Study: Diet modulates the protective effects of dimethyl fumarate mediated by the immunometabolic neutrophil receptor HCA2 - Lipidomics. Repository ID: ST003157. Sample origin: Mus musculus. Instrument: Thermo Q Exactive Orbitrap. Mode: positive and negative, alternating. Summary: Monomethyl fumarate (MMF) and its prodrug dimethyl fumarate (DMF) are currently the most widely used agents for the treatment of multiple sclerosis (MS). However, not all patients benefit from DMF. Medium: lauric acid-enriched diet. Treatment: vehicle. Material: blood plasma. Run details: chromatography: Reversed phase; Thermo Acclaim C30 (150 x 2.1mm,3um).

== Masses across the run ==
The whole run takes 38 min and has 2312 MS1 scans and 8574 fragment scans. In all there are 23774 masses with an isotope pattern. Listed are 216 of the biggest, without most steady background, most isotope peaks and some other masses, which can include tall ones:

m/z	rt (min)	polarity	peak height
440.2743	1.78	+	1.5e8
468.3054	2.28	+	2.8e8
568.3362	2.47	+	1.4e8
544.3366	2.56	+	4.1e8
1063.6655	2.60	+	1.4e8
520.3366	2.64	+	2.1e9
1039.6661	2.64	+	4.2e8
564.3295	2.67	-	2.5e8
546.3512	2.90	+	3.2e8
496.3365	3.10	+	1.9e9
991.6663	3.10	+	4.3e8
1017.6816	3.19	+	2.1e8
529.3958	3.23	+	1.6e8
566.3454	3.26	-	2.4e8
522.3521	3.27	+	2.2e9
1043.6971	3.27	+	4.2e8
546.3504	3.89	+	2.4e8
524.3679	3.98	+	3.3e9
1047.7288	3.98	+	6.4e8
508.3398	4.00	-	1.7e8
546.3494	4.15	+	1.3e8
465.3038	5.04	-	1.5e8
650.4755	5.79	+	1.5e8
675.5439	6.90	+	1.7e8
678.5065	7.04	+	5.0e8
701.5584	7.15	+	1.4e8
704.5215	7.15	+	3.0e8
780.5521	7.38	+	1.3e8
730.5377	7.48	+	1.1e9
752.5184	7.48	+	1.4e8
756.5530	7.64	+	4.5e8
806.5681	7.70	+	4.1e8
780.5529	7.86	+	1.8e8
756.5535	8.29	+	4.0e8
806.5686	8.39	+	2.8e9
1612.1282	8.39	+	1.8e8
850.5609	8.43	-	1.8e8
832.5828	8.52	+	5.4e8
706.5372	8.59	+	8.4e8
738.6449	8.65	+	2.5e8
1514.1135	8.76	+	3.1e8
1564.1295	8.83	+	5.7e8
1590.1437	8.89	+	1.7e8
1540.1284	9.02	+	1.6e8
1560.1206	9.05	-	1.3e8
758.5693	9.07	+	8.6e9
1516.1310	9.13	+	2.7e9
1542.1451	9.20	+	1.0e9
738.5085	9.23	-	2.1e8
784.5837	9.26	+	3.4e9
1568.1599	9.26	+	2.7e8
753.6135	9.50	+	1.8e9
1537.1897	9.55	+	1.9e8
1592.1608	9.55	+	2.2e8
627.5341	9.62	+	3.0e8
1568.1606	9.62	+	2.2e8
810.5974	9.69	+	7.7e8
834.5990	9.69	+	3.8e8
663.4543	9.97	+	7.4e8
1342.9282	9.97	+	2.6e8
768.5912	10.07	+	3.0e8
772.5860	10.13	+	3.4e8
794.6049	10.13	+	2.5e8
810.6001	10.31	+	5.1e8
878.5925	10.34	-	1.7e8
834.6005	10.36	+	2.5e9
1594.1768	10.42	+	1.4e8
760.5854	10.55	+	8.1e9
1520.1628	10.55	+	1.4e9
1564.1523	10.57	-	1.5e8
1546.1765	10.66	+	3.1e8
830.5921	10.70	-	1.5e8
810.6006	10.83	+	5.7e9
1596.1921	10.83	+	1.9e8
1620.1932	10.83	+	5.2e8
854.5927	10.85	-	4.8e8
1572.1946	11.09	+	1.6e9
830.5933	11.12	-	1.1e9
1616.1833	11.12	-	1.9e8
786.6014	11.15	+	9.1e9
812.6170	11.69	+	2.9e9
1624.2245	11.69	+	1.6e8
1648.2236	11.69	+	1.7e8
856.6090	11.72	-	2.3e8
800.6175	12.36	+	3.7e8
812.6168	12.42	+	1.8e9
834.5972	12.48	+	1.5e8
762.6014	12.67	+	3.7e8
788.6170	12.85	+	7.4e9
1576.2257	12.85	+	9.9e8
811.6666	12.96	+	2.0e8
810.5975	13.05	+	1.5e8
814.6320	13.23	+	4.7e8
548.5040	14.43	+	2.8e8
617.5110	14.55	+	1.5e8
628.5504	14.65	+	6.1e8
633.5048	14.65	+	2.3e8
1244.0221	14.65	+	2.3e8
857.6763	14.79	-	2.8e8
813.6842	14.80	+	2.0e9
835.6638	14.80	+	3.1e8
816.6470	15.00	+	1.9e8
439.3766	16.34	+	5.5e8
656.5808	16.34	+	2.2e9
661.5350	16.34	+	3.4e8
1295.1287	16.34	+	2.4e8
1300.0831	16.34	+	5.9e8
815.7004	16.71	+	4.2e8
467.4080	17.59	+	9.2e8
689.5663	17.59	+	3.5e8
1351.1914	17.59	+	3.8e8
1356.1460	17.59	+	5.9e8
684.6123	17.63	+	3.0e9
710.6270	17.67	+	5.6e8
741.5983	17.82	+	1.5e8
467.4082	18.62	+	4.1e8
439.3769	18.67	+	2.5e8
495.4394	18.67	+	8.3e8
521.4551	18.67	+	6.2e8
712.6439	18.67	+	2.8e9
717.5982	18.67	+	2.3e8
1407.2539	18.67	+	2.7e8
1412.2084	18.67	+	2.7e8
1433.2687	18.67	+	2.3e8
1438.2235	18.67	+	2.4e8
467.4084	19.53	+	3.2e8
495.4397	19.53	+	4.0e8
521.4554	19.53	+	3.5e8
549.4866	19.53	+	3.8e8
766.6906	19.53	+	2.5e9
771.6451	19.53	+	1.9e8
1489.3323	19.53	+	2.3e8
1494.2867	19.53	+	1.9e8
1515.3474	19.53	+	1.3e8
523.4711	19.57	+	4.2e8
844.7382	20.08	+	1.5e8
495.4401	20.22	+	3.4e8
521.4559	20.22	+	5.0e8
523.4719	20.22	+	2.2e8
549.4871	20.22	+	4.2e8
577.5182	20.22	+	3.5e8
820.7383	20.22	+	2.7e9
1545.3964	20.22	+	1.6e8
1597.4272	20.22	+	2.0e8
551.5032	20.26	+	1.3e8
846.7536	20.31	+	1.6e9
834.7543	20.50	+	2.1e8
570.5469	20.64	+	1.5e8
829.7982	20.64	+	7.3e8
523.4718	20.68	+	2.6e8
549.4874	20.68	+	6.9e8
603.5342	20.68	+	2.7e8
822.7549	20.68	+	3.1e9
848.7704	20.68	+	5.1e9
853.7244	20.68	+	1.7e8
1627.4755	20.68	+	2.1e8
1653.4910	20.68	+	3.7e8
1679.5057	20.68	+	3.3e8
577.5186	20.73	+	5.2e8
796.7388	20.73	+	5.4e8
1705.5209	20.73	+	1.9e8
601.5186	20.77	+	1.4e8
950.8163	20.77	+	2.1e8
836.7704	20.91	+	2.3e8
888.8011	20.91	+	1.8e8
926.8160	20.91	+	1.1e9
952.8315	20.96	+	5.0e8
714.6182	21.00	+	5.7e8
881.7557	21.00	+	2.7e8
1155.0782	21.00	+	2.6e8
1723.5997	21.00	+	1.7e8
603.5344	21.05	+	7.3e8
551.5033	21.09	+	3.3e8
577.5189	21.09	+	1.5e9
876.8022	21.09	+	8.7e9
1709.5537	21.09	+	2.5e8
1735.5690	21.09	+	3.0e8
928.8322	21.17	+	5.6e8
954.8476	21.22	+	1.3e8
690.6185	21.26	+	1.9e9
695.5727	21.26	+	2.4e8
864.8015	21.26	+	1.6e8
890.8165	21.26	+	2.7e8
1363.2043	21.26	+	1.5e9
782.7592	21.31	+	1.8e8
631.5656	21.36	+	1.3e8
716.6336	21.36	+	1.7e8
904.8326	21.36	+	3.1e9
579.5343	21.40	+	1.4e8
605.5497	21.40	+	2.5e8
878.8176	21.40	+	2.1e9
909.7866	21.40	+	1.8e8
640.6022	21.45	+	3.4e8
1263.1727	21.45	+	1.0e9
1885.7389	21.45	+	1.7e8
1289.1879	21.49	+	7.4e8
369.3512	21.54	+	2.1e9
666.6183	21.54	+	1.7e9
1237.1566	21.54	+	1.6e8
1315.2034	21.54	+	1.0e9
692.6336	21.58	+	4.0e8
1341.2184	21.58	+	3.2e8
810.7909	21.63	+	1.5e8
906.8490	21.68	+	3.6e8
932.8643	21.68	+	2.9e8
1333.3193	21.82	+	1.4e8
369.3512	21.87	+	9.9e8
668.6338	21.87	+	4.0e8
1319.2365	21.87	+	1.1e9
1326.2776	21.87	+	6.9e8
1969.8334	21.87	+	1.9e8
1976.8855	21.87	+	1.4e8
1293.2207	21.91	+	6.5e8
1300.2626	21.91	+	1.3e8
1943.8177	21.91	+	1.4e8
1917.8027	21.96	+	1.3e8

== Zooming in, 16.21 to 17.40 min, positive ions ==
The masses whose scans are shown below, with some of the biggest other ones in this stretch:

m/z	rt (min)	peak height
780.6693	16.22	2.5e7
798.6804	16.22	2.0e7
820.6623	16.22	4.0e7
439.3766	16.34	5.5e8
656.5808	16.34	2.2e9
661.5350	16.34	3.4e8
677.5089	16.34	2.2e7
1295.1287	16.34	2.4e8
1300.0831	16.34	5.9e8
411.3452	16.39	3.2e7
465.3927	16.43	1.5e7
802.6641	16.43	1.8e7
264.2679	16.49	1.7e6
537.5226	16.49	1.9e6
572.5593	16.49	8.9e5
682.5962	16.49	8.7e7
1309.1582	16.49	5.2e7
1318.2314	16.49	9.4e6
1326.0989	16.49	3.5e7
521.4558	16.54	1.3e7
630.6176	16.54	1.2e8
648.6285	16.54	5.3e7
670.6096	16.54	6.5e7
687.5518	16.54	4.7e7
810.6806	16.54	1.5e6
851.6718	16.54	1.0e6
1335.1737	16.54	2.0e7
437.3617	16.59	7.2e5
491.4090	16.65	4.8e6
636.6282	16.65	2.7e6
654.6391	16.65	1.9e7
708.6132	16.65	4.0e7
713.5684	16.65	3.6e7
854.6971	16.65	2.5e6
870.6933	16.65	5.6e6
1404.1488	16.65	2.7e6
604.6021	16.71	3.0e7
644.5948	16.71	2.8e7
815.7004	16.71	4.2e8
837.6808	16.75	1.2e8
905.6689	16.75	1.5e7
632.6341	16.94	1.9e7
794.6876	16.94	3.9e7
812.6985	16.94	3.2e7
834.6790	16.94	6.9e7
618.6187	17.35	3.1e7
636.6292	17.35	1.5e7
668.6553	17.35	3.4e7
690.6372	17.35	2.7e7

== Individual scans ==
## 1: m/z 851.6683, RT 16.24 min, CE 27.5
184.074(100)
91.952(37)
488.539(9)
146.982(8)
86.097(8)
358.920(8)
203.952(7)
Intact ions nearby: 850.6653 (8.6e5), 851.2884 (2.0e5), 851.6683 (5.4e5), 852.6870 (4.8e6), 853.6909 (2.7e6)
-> Tentatively the lipid PE O-44:6 (C49H88NO7P, [M+NH4]+). This ion alone may not settle the call.
Peak formulas, by exact mass: 86.097 = C5H12N+; 184.074 = C5H15NO4P+

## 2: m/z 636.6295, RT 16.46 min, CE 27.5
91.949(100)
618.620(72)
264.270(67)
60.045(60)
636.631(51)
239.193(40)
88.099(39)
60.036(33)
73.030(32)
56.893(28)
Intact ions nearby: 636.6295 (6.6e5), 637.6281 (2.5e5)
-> Tentative composition C41H82NO3+.

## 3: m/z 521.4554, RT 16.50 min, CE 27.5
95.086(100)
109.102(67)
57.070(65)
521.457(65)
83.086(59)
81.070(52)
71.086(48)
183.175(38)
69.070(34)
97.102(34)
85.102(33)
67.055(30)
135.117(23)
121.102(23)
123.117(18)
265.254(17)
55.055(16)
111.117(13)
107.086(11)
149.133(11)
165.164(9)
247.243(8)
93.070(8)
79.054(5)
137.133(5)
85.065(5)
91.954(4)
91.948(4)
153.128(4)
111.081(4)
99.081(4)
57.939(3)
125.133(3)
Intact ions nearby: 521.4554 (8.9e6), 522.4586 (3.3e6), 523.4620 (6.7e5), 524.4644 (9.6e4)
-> The ion is C33H61O4+.
Peak formulas, by exact mass: 55.055 = C4H7+; 57.070 = C4H9+; 67.055 = C5H7+; 69.070 = C5H9+; 71.086 = C5H11+; 79.054 = C6H7+; 81.070 = C6H9+; 83.086 = C6H11+; 85.065 = C5H9O+; 85.102 = C6H13+; 93.070 = C7H9+; 95.086 = C7H11+; 97.102 = C7H13+; 107.086 = C8H11+; 109.102 = C8H13+; 111.117 = C8H15+; 121.102 = C9H13+; 123.117 = C9H15+; 135.117 = C10H15+; 137.133 = C10H17+; 149.133 = C11H17+; 165.164 = C12H21+; 183.175 = C12H23O+; 247.243 = C18H31+; 265.254 = C18H33O+; 521.457 = precursor

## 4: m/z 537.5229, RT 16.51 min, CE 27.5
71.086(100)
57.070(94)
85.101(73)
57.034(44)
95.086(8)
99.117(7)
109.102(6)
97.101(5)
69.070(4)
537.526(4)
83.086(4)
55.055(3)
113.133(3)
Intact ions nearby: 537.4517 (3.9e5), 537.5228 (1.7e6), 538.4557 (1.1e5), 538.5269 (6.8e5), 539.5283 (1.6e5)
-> Tentative composition C35H69O3+.
Peak formulas, by exact mass: 57.034 = C3H5O+; 57.070 = C4H9+; 69.070 = C5H9+; 71.086 = C5H11+; 85.101 = C6H13+; 95.086 = C7H11+; 97.101 = C7H13+; 99.117 = C7H15+; 109.102 = C8H13+; 537.526 = precursor

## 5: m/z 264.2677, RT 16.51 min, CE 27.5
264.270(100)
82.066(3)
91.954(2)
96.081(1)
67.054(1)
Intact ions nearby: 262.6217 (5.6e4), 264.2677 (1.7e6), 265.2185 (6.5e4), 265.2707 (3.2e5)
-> The ion is C18H34N+. May be an in-source fragment.
Peak formulas, by exact mass: 67.054 = C5H7+ (C13H27N lost); 82.066 = C5H8N+ (C13H26 lost); 96.081 = C6H10N+ (C12H24 lost); 264.270 = precursor

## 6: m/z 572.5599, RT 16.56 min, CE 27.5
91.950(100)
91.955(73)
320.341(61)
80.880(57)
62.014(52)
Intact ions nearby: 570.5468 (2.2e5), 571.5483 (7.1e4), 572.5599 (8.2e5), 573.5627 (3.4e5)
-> Reads as inorganic or metal-containing ion.

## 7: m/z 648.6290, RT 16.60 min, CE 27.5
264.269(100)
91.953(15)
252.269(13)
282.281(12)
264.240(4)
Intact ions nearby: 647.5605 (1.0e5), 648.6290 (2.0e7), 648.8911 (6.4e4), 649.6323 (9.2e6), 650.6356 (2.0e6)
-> Lipid: Cer 18:1;O2/24:1 (C42H81NO3, [M+H]+).
Peak formulas, by exact mass: 252.269 = C17H34N+; 264.269 = C18H34N+; 282.281 = C18H36NO+

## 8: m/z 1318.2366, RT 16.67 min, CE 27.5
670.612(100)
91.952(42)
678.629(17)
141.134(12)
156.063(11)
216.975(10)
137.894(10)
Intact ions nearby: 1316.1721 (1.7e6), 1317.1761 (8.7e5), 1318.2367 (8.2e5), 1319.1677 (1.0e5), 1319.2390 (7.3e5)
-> Elutes with scan 7, and together they fit one molecule, C42H81NO3, as [M+H]+ there and [2M+Na]+ here. The ion is then C84H162N2NaO6+.

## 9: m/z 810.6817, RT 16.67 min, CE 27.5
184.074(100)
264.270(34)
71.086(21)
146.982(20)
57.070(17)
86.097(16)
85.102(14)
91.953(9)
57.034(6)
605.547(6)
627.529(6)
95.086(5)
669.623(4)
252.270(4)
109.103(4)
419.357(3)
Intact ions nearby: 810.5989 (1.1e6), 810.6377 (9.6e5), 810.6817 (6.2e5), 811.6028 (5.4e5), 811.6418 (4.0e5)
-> Low-mass fragments fit 86.097 C5H12N+, 85.102 C6H13+, 71.086 C5H11+, 57.070 C4H9+, 57.034 C3H5O+. Formula: undetermined. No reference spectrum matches. The spectrum may be mixed.

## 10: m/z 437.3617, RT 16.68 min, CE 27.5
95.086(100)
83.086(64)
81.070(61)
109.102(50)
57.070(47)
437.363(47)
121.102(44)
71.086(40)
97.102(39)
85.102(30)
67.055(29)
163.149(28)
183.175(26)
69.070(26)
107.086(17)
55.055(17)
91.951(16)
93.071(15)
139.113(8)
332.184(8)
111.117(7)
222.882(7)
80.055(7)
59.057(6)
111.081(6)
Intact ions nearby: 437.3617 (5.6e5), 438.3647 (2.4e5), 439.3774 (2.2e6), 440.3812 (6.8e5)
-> Tentatively the lipid MG 22:0 (C25H50O4, [M+Na]+).
Peak formulas, by exact mass: 55.055 = C4H7+; 57.070 = C4H9+; 67.055 = C5H7+; 69.070 = C5H9+; 71.086 = C5H11+; 81.070 = C6H9+; 83.086 = C6H11+; 85.102 = C6H13+; 93.071 = C7H9+; 95.086 = C7H11+; 97.102 = C7H13+; 107.086 = C8H11+; 109.102 = C8H13+; 111.081 = C7H11O+; 111.117 = C8H15+; 121.102 = C9H13+; 139.113 = C9H15O+; 163.149 = C12H19+; 183.175 = C12H23O+; 437.363 = precursor

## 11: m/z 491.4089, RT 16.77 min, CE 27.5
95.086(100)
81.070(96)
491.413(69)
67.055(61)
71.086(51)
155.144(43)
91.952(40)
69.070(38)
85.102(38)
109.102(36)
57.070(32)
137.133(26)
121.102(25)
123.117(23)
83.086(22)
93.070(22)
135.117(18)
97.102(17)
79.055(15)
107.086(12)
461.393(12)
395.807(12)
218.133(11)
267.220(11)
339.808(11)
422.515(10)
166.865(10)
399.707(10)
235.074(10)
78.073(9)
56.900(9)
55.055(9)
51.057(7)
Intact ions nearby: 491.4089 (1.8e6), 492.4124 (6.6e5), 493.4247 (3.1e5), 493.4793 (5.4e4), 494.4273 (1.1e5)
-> Ion C31H55O4+, likely [M+H-H2O]+ of C31H56O5; structure open. Class: Glycerolipids.
Peak formulas, by exact mass: 55.055 = C4H7+; 57.070 = C4H9+; 67.055 = C5H7+; 69.070 = C5H9+; 71.086 = C5H11+; 79.055 = C6H7+; 81.070 = C6H9+; 83.086 = C6H11+; 85.102 = C6H13+; 93.070 = C7H9+; 95.086 = C7H11+; 97.102 = C7H13+; 107.086 = C8H11+; 109.102 = C8H13+; 121.102 = C9H13+; 123.117 = C9H15+; 135.117 = C10H15+; 137.133 = C10H17+; 155.144 = C10H19O+; 491.413 = precursor

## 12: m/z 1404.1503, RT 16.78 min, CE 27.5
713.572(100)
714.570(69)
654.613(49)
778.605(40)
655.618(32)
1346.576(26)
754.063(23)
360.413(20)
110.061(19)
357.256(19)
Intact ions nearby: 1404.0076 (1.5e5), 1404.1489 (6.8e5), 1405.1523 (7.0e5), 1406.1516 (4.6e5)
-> The ion is C86H156NaO12+. This ion alone may not settle the call. Some main peaks are unassigned, so the spectrum may be mixed.

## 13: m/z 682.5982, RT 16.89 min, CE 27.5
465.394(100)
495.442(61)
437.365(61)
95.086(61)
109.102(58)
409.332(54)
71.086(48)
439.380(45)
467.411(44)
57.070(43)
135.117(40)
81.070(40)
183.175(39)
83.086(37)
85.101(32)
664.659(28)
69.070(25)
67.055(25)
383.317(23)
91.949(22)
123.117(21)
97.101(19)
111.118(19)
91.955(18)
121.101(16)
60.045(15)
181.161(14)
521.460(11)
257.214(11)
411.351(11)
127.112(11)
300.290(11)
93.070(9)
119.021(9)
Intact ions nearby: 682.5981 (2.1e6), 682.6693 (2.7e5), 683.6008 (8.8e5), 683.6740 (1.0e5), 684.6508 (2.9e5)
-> The ion is C41H80NO6+. Class: Glycerolipids.
Peak formulas, by exact mass: 57.070 = C4H9+; 67.055 = C5H7+; 69.070 = C5H9+; 71.086 = C5H11+; 81.070 = C6H9+; 83.086 = C6H11+; 85.101 = C6H13+; 93.070 = C7H9+; 95.086 = C7H11+; 97.101 = C7H13+; 109.102 = C8H13+; 111.118 = C8H15+; 121.101 = C9H13+; 123.117 = C9H15+; 127.112 = C8H15O+; 135.117 = C10H15+; 183.175 = C12H23O+; 300.290 = C18H38NO2+; 383.317 = C23H43O4+; 409.332 = C25H45O4+; 411.351 = C25H47O4+; 437.365 = C27H49O4+; 439.380 = C27H51O4+; 465.394 = C29H53O4+; 467.411 = C29H55O4+; 495.442 = C31H59O4+ (C10H21NO2 lost); 521.460 = C33H61O4+ (C8H19NO2 lost)

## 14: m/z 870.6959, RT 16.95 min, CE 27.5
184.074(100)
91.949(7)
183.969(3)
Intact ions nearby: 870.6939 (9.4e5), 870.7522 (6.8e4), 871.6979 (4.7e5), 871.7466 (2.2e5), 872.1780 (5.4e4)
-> Lipid: PC 42:2 (C50H96NO8P, [M+H]+).
Peak formulas, by exact mass: 184.074 = C5H15NO4P+

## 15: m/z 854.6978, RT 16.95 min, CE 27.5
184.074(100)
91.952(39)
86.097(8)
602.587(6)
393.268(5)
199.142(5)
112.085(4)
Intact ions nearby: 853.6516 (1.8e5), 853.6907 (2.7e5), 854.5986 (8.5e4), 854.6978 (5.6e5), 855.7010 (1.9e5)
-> Level 3: PC O-42:3 | C50H96NO7P | [M+H]+.
Peak formulas, by exact mass: 86.097 = C5H12N+; 184.074 = C5H15NO4P+; 602.587 = C40H76NO2+

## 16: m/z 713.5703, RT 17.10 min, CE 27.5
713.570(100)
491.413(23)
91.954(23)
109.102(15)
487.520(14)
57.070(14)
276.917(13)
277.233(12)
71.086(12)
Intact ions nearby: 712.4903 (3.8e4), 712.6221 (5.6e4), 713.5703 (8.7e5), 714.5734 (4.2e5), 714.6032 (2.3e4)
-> Tentative composition C43H78NaO6+.
Peak formulas, by exact mass: 57.070 = C4H9+; 71.086 = C5H11+; 109.102 = C8H13+; 491.413 = C31H55O4+; 713.570 = precursor

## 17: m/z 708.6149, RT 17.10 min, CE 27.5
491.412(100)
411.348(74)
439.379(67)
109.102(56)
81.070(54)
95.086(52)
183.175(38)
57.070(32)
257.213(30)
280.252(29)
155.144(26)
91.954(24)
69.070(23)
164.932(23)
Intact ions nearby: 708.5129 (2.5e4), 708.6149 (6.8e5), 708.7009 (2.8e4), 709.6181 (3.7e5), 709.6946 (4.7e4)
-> Comes out with scan 16, and together they fit one molecule, C43H78O6, as [M+Na]+ there and [M+NH4]+ here. Level 3: TG 40:2 | C43H78O6 | [M+NH4]+.
Peak formulas, by exact mass: 57.070 = C4H9+; 69.070 = C5H9+; 81.070 = C6H9+; 95.086 = C7H11+; 109.102 = C8H13+; 155.144 = C10H19O+; 183.175 = C12H23O+; 257.213 = C15H29O3+; 411.348 = C25H47O4+; 439.379 = C27H51O4+; 491.412 = C31H55O4+

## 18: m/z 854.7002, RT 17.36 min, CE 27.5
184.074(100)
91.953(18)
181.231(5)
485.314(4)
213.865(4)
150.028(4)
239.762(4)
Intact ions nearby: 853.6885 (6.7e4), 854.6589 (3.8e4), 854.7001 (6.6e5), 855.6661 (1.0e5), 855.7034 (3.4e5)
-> Lipid: PC O-42:3 (C50H96NO7P, [M+H]+).
Peak formulas, by exact mass: 184.074 = C5H15NO4P+

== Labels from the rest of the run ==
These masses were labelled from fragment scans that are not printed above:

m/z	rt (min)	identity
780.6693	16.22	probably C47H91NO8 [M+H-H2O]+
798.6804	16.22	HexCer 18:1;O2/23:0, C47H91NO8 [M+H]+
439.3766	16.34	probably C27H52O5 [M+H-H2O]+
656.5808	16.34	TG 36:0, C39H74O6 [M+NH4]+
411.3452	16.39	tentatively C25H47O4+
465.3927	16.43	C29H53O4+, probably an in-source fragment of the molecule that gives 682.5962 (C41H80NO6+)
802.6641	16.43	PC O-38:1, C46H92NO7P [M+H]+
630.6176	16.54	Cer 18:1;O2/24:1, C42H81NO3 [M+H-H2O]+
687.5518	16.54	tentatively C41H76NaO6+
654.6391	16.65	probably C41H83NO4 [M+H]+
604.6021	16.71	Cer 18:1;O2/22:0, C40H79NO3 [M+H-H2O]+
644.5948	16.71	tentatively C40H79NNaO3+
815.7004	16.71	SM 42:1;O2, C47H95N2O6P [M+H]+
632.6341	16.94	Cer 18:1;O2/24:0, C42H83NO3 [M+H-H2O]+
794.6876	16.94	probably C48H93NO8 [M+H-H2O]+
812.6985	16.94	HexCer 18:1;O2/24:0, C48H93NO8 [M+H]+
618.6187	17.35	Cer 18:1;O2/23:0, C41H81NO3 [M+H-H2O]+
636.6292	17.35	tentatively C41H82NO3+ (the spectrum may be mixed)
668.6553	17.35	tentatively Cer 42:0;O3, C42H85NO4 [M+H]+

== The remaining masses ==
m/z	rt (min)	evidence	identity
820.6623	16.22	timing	probably [M+Na]+ of the molecule that gives 798.6804 (HexCer 18:1;O2/23:0)
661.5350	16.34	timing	probably [M+Na]+ of the molecule that gives 656.5808 (TG 36:0)
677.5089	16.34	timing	probably [M+K]+ of the molecule that gives 656.5808 (TG 36:0)
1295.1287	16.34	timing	probably [2M+NH4]+ of the molecule that gives 656.5808 (TG 36:0)
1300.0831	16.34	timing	probably [2M+Na]+ of the molecule that gives 656.5808 (TG 36:0)
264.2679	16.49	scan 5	C18H34N+
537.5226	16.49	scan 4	tentatively C35H69O3+
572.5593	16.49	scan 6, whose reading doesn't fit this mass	no label
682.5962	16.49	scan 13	C41H80NO6+
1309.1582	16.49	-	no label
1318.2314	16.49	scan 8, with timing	probably [2M+Na]+ of the molecule that gives 648.6285 (Cer 18:1;O2/24:1)
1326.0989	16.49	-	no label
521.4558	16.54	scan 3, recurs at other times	C33H61O4+ (perhaps background, or a peak's tail)
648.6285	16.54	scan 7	Cer 18:1;O2/24:1, C42H81NO3 [M+H]+
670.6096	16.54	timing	probably [M+Na]+ of the molecule that gives 648.6285 (Cer 18:1;O2/24:1)
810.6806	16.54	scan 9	no label
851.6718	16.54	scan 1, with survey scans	probably an isotope peak of 850.6688, and not the ion that its scan alone suggests
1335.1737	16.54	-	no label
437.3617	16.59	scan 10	tentatively MG 22:0, C25H50O4 [M+Na]+
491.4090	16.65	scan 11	probably C31H56O5 [M+H-H2O]+
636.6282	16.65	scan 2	tentatively C41H82NO3+
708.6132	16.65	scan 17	TG 40:2, C43H78O6 [M+NH4]+
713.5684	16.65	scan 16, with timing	probably [M+Na]+ of the molecule that gives 708.6132 (TG 40:2)
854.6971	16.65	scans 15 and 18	PC O-42:3, C50H96NO7P [M+H]+
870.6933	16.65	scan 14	PC 42:2, C50H96NO8P [M+H]+
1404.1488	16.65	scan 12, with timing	probably [2M+Na]+ of the molecule that gives 708.6132 (TG 40:2)
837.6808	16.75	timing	probably [M+Na]+ of the molecule that gives 815.7004 (SM 42:1;O2)
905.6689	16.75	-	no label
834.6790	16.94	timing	probably [M+Na]+ of the molecule that gives 812.6985 (HexCer 18:1;O2/24:0)
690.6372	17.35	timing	probably [M+Na]+ of the molecule that gives 668.6553 (tentatively Cer 42:0;O3)

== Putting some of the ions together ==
- At 16.22 min, 2 masses probably come from one molecule, HexCer 18:1;O2/23:0 (C47H91NO8): 798.6804 [M+H]+ and 820.6623 [M+Na]+.
- At 16.34 min, 5 masses probably come from one molecule, TG 36:0 (C39H74O6): 656.5808 [M+NH4]+, 661.5350 [M+Na]+, 677.5089 [M+K]+, 1300.0831 [2M+Na]+ and 1295.1287 [2M+NH4]+.
- At 16.54 min, 3 masses probably come from one molecule, Cer 18:1;O2/24:1 (C42H81NO3): 648.6285 [M+H]+, 670.6096 [M+Na]+ and 1318.2314 [2M+Na]+.
- At 16.65 min, 3 masses probably come from one molecule, TG 40:2 (C43H78O6): 708.6132 [M+NH4]+, 713.5684 [M+Na]+ and 1404.1488 [2M+Na]+.
- At 16.71 min, 2 masses probably come from one molecule, SM 42:1;O2 (C47H95N2O6P): 815.7004 [M+H]+ and 837.6808 [M+Na]+.
- At 16.94 min, 2 masses probably come from one molecule, HexCer 18:1;O2/24:0 (C48H93NO8): 812.6985 [M+H]+ and 834.6790 [M+Na]+.
- At 17.35 min, 2 masses probably come from one molecule, tentatively Cer 42:0;O3 (C42H85NO4): 668.6553 [M+H]+ and 690.6372 [M+Na]+.